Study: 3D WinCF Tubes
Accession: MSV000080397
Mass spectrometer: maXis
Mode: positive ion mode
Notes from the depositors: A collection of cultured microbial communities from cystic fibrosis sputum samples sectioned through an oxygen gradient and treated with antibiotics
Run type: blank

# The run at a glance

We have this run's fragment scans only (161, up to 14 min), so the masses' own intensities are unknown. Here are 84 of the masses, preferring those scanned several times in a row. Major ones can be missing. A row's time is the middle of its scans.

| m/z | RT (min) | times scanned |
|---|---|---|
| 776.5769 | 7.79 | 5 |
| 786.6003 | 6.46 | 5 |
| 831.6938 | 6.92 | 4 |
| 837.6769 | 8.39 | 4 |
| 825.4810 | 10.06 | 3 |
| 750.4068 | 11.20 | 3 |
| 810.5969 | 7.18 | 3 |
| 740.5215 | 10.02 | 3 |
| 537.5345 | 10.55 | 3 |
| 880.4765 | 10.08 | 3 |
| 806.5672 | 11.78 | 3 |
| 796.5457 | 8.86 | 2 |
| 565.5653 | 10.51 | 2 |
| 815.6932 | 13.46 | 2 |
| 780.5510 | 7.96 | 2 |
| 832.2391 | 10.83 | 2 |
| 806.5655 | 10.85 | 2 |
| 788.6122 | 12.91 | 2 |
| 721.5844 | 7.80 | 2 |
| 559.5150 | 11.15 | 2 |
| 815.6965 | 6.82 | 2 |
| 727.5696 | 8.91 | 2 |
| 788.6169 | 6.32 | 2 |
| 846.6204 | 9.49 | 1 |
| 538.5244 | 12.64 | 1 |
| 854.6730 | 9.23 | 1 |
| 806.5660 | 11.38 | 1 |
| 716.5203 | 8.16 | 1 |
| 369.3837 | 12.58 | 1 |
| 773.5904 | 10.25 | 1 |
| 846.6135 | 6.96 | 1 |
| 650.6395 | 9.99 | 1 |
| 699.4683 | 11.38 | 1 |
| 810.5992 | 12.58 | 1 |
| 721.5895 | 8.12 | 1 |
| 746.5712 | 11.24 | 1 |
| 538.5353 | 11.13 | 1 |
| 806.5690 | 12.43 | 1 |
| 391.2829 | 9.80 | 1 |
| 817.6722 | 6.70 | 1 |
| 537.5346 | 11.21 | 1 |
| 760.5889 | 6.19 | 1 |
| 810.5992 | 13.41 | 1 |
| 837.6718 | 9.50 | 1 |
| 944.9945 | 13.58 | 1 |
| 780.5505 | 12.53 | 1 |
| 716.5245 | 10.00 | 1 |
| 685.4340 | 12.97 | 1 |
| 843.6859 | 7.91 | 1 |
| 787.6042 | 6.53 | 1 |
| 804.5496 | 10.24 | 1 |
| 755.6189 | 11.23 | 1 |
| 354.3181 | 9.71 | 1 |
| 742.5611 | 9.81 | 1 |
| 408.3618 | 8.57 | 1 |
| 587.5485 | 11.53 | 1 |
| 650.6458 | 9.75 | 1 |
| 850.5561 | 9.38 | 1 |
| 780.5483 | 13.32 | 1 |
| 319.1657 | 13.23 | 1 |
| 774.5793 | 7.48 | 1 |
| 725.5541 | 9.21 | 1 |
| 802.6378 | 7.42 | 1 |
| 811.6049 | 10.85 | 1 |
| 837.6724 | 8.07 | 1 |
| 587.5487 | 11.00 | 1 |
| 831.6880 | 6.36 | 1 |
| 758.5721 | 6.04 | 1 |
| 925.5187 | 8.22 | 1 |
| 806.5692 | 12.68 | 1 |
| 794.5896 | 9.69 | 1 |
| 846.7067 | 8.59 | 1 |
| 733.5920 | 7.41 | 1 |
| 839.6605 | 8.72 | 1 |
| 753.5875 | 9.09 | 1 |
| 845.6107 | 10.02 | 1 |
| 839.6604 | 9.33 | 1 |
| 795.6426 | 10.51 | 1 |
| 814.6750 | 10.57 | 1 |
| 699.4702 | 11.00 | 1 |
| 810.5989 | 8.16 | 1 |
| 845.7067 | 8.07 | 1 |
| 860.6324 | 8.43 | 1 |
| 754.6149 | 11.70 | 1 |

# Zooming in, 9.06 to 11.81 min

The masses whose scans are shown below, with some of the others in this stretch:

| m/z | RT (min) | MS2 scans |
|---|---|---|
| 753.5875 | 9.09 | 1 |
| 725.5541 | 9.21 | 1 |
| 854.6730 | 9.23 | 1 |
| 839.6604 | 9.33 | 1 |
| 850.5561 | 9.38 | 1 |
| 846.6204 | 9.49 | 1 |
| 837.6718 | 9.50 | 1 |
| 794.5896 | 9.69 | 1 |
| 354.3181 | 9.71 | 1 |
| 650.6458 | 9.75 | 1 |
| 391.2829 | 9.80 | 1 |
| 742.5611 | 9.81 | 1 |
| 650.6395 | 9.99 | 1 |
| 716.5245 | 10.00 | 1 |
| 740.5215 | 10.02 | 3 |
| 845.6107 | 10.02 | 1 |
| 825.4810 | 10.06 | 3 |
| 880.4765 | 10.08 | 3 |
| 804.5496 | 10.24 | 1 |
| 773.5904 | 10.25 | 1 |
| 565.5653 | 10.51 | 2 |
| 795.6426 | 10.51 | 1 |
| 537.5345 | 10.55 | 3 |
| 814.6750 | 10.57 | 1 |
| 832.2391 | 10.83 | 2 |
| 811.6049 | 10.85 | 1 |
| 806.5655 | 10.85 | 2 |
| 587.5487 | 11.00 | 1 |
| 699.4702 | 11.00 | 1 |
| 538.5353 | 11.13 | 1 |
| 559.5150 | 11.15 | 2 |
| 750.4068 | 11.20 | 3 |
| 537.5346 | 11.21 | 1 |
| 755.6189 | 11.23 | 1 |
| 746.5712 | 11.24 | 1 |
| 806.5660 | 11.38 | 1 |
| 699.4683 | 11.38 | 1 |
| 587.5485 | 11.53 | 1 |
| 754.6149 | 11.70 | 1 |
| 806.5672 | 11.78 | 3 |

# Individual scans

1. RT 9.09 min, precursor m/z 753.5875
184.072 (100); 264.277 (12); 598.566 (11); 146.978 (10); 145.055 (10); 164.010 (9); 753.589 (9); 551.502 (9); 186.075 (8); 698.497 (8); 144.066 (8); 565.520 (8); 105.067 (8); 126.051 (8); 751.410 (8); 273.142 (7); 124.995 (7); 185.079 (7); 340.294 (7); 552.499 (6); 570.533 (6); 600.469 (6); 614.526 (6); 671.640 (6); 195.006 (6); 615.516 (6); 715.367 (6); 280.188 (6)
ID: C43H82N2O6P+; most likely C43H81N2O6P as [M+H]+. No structure assigned.

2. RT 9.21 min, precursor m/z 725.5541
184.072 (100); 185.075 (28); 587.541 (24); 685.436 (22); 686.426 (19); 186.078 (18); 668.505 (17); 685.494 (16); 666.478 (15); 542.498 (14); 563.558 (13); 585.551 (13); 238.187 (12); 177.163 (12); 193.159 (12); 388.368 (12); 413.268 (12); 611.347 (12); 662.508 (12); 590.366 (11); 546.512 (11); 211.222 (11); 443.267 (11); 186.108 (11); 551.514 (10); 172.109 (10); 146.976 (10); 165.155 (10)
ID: Tentatively the lipid SM 36:3;O3 (C41H79N2O7P, [M+H-H2O]+). This scan alone may not settle the call.

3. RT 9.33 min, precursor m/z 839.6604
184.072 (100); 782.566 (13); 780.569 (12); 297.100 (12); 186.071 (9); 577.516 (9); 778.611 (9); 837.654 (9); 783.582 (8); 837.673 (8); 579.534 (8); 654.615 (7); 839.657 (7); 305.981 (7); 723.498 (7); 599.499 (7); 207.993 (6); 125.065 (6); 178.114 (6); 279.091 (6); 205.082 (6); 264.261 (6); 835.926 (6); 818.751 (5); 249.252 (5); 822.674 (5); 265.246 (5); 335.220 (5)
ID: Tentatively the lipid PC O-40:5 (C48H88NO7P, [M+NH4]+).

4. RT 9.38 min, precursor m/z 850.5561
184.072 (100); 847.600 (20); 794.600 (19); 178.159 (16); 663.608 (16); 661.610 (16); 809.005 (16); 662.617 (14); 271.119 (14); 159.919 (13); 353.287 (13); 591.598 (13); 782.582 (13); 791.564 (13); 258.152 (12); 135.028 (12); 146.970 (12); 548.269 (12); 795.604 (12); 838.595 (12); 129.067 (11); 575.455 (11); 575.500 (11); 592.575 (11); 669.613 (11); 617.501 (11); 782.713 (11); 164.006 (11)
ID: Tentative composition C45H82NNaO10P+. This ion alone may not settle the call.

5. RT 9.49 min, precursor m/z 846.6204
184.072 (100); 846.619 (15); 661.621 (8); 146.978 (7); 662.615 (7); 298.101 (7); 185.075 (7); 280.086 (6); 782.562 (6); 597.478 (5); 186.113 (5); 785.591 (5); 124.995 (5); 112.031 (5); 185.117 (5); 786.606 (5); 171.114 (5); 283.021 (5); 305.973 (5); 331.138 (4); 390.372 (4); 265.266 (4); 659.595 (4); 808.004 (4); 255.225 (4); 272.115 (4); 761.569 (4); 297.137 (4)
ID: C46H89NO10P+; most likely C46H88NO10P as [M+H]+. No structure assigned. Likely class: Glycerophospholipids.

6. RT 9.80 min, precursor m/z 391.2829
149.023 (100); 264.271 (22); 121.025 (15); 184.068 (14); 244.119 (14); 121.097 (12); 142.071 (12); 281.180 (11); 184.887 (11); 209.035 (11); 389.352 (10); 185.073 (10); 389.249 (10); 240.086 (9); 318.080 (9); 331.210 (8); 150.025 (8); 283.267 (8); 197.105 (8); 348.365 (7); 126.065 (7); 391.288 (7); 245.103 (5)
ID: C24H39O4+; most likely C24H38O4 as [M+H]+. No structure assigned. Some main peaks are unassigned, so the spectrum may be mixed.

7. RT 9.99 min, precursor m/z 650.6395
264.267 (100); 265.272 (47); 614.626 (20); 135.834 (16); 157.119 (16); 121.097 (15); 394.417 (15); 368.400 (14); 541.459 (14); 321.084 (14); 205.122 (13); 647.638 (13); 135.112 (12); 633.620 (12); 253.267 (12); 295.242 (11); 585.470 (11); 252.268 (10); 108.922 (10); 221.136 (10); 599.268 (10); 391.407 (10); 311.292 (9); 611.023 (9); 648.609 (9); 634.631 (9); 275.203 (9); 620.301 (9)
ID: Tentatively the lipid Cer 42:1;O2 (C42H83NO3, [M+H]+).

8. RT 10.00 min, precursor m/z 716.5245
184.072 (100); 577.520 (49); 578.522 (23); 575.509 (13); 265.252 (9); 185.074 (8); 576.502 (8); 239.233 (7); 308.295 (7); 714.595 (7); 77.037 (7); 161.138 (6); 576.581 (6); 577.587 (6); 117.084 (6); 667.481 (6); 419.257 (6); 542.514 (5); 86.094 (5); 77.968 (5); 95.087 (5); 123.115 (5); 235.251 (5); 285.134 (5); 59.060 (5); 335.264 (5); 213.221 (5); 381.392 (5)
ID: Ion formula C39H75NO8P+; adduct and structure open. Likely class: Glycerophospholipids.

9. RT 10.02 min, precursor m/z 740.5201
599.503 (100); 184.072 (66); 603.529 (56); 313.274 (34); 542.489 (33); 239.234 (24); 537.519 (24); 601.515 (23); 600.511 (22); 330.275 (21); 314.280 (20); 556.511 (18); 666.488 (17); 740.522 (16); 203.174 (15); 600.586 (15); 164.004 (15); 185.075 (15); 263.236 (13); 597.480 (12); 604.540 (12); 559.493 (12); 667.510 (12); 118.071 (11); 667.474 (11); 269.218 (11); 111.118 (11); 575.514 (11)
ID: Ion formula C41H75NO8P+; adduct and structure open. Likely class: Glycerophospholipids.

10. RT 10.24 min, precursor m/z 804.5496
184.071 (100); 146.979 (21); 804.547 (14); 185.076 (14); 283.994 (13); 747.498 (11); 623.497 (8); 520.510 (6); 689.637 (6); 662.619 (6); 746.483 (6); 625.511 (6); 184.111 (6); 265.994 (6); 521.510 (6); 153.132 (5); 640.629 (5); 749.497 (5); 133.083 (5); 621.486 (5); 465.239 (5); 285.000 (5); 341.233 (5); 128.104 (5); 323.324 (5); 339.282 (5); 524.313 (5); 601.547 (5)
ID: Tentative composition C46H79NO8P+.

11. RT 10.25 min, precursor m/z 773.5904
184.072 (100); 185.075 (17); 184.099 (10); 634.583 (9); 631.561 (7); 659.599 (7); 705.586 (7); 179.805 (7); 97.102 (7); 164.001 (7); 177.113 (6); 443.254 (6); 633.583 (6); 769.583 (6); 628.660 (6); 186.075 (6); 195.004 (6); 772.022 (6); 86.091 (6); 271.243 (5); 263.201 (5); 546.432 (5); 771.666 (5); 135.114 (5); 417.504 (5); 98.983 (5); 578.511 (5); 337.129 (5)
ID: Tentative composition C43H83NO8P+. The selected precursor is its M+1 isotope peak.

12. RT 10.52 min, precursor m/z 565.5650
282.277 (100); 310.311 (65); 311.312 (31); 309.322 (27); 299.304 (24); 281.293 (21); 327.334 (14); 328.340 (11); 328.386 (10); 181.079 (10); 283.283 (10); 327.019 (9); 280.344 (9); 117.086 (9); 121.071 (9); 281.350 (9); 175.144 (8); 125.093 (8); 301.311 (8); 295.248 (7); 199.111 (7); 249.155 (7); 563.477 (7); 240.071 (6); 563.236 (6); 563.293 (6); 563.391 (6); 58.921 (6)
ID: Tentatively N-[2-(hexadecanoylamino)ethyl]octadecanamide, CCCCCCCCCCCCCCCCCC(=O)NCCNC(=O)CCCCCCCCCCCCCCC or a related isomer (C36H72N2O2, [M+H]+). This scan alone may not settle the call.

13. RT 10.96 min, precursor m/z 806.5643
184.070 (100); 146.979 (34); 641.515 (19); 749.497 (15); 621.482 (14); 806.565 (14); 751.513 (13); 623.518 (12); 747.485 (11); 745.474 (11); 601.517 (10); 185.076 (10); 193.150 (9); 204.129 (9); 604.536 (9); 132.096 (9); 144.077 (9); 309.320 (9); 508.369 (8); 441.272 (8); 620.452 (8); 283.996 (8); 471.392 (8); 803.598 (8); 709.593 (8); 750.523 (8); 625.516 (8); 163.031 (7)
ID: Tentative composition C46H81NO8P+.

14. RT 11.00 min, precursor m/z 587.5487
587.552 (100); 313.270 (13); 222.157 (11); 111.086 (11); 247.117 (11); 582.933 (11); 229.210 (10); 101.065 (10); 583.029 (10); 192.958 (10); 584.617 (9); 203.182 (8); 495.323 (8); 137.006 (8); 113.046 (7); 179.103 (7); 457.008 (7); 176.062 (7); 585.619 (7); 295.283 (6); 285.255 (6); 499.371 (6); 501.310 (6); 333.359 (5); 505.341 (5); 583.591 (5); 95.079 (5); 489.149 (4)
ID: Ion formula C36H72N2NaO2+; adduct and structure open. This ion alone may not settle the call.

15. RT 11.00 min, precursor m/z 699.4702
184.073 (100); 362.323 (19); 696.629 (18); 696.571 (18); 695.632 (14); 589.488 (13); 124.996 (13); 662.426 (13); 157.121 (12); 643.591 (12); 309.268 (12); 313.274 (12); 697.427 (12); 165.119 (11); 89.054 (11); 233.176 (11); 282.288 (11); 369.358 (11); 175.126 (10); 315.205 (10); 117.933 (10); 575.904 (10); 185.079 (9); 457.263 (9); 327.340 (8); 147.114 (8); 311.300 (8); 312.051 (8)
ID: Tentative composition C37H68N2O8P+.

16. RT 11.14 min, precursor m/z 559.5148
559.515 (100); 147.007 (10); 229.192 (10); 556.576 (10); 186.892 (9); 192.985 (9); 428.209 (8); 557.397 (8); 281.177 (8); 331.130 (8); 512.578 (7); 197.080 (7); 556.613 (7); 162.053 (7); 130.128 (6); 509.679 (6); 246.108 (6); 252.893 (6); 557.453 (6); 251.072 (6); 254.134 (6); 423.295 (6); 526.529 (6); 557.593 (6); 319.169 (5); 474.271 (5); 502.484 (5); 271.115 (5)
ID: Tentative composition C34H68N2NaO2+. This ion alone may not settle the call.

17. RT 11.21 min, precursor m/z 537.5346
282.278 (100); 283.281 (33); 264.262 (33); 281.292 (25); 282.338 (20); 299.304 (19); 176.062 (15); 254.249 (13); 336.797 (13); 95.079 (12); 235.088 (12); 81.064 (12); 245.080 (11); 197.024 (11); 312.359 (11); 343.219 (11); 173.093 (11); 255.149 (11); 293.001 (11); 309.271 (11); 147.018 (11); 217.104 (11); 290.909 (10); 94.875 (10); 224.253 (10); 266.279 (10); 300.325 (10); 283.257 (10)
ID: Tentative composition C34H69N2O2+. This scan alone may not settle the call.

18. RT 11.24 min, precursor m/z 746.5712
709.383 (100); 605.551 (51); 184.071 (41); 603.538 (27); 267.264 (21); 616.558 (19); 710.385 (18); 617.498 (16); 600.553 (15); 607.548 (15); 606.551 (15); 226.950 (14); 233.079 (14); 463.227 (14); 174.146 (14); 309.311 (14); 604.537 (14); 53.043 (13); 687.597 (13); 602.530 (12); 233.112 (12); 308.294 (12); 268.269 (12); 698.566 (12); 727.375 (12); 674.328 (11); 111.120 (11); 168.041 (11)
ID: Tentative composition C41H81NO8P+.

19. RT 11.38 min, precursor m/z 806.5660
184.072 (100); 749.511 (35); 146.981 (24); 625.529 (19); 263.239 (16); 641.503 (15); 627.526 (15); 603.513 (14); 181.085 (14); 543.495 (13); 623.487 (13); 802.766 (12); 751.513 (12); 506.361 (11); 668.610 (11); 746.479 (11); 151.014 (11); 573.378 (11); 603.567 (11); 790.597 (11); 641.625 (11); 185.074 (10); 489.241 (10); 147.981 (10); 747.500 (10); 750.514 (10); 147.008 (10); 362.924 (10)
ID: Tentatively the lipid PC 38:6 (C46H80NO8P, [M+H]+).

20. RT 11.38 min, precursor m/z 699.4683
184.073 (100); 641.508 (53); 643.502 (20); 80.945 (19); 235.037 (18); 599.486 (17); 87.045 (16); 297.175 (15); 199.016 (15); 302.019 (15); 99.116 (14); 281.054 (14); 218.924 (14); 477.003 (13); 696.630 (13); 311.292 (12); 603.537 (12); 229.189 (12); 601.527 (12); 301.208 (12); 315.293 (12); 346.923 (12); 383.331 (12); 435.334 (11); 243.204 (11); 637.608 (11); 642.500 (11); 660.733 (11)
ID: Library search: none. No formula scored well.

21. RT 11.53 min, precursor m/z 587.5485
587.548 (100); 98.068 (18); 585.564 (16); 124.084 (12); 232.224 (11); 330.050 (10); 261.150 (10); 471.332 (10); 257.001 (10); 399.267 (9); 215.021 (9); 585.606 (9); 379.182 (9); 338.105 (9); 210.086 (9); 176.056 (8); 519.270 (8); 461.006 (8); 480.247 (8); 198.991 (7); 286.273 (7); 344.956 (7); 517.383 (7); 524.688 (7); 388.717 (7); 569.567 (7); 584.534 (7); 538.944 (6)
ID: Ion formula C36H72N2NaO2+; adduct and structure open. This ion alone may not settle the call.

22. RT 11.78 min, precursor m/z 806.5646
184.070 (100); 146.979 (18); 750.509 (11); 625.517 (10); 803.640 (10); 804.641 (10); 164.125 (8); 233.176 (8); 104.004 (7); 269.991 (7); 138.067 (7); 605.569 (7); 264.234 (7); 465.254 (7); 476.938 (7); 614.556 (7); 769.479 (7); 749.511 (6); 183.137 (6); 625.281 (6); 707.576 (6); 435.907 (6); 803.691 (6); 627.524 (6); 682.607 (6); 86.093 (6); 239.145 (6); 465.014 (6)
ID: Tentative composition C46H81NO8P+.

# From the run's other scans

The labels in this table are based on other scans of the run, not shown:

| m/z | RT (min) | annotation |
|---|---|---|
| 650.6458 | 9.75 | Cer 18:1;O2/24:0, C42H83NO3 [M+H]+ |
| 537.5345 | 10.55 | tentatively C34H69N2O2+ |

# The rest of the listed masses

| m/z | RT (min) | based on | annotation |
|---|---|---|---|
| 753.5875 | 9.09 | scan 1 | probably C43H81N2O6P [M+H]+ |
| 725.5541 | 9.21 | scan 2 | tentatively SM 36:3;O3, C41H79N2O7P [M+H-H2O]+ |
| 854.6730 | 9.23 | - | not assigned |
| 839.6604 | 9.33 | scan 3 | tentatively PC O-40:5, C48H88NO7P [M+NH4]+ |
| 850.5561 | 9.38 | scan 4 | tentatively C45H82NNaO10P+ |
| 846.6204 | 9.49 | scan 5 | probably C46H88NO10P [M+H]+ |
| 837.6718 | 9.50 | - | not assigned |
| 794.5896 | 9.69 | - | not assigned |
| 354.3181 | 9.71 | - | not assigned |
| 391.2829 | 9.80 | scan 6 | probably C24H38O4 [M+H]+ (the spectrum may be mixed) |
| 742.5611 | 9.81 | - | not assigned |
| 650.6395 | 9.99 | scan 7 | tentatively Cer 42:1;O2, C42H83NO3 [M+H]+ |
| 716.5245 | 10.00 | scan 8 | C39H75NO8P+ |
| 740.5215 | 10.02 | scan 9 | C41H75NO8P+ |
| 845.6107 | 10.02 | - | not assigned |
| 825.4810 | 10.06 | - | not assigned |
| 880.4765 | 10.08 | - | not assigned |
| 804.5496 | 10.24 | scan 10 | tentatively C46H79NO8P+ |
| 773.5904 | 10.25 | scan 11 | perhaps an isotope peak of C43H83NO8P+ |
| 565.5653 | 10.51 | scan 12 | tentatively N-[2-(hexadecanoylamino)ethyl]octadecanamide or an isomer, C36H72N2O2 [M+H]+, usually a lab contaminant |
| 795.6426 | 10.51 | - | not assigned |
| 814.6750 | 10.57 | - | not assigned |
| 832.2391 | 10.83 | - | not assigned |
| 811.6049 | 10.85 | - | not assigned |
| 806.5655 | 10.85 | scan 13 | tentatively C46H81NO8P+ |
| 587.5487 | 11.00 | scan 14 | probably C36H72N2NaO2+ |
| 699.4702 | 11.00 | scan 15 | tentatively C37H68N2O8P+ |
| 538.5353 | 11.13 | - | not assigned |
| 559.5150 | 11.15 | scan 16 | tentatively C34H68N2NaO2+ |
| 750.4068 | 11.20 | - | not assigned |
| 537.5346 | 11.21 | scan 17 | tentatively C34H69N2O2+ |
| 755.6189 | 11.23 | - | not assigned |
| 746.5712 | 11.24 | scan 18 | tentatively C41H81NO8P+ |
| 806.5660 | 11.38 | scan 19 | tentatively PC 38:6, C46H80NO8P [M+H]+ |
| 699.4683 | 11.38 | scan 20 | not assigned |
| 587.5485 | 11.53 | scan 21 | probably C36H72N2NaO2+ |
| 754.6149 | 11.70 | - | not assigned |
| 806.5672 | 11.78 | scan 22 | tentatively C46H81NO8P+ |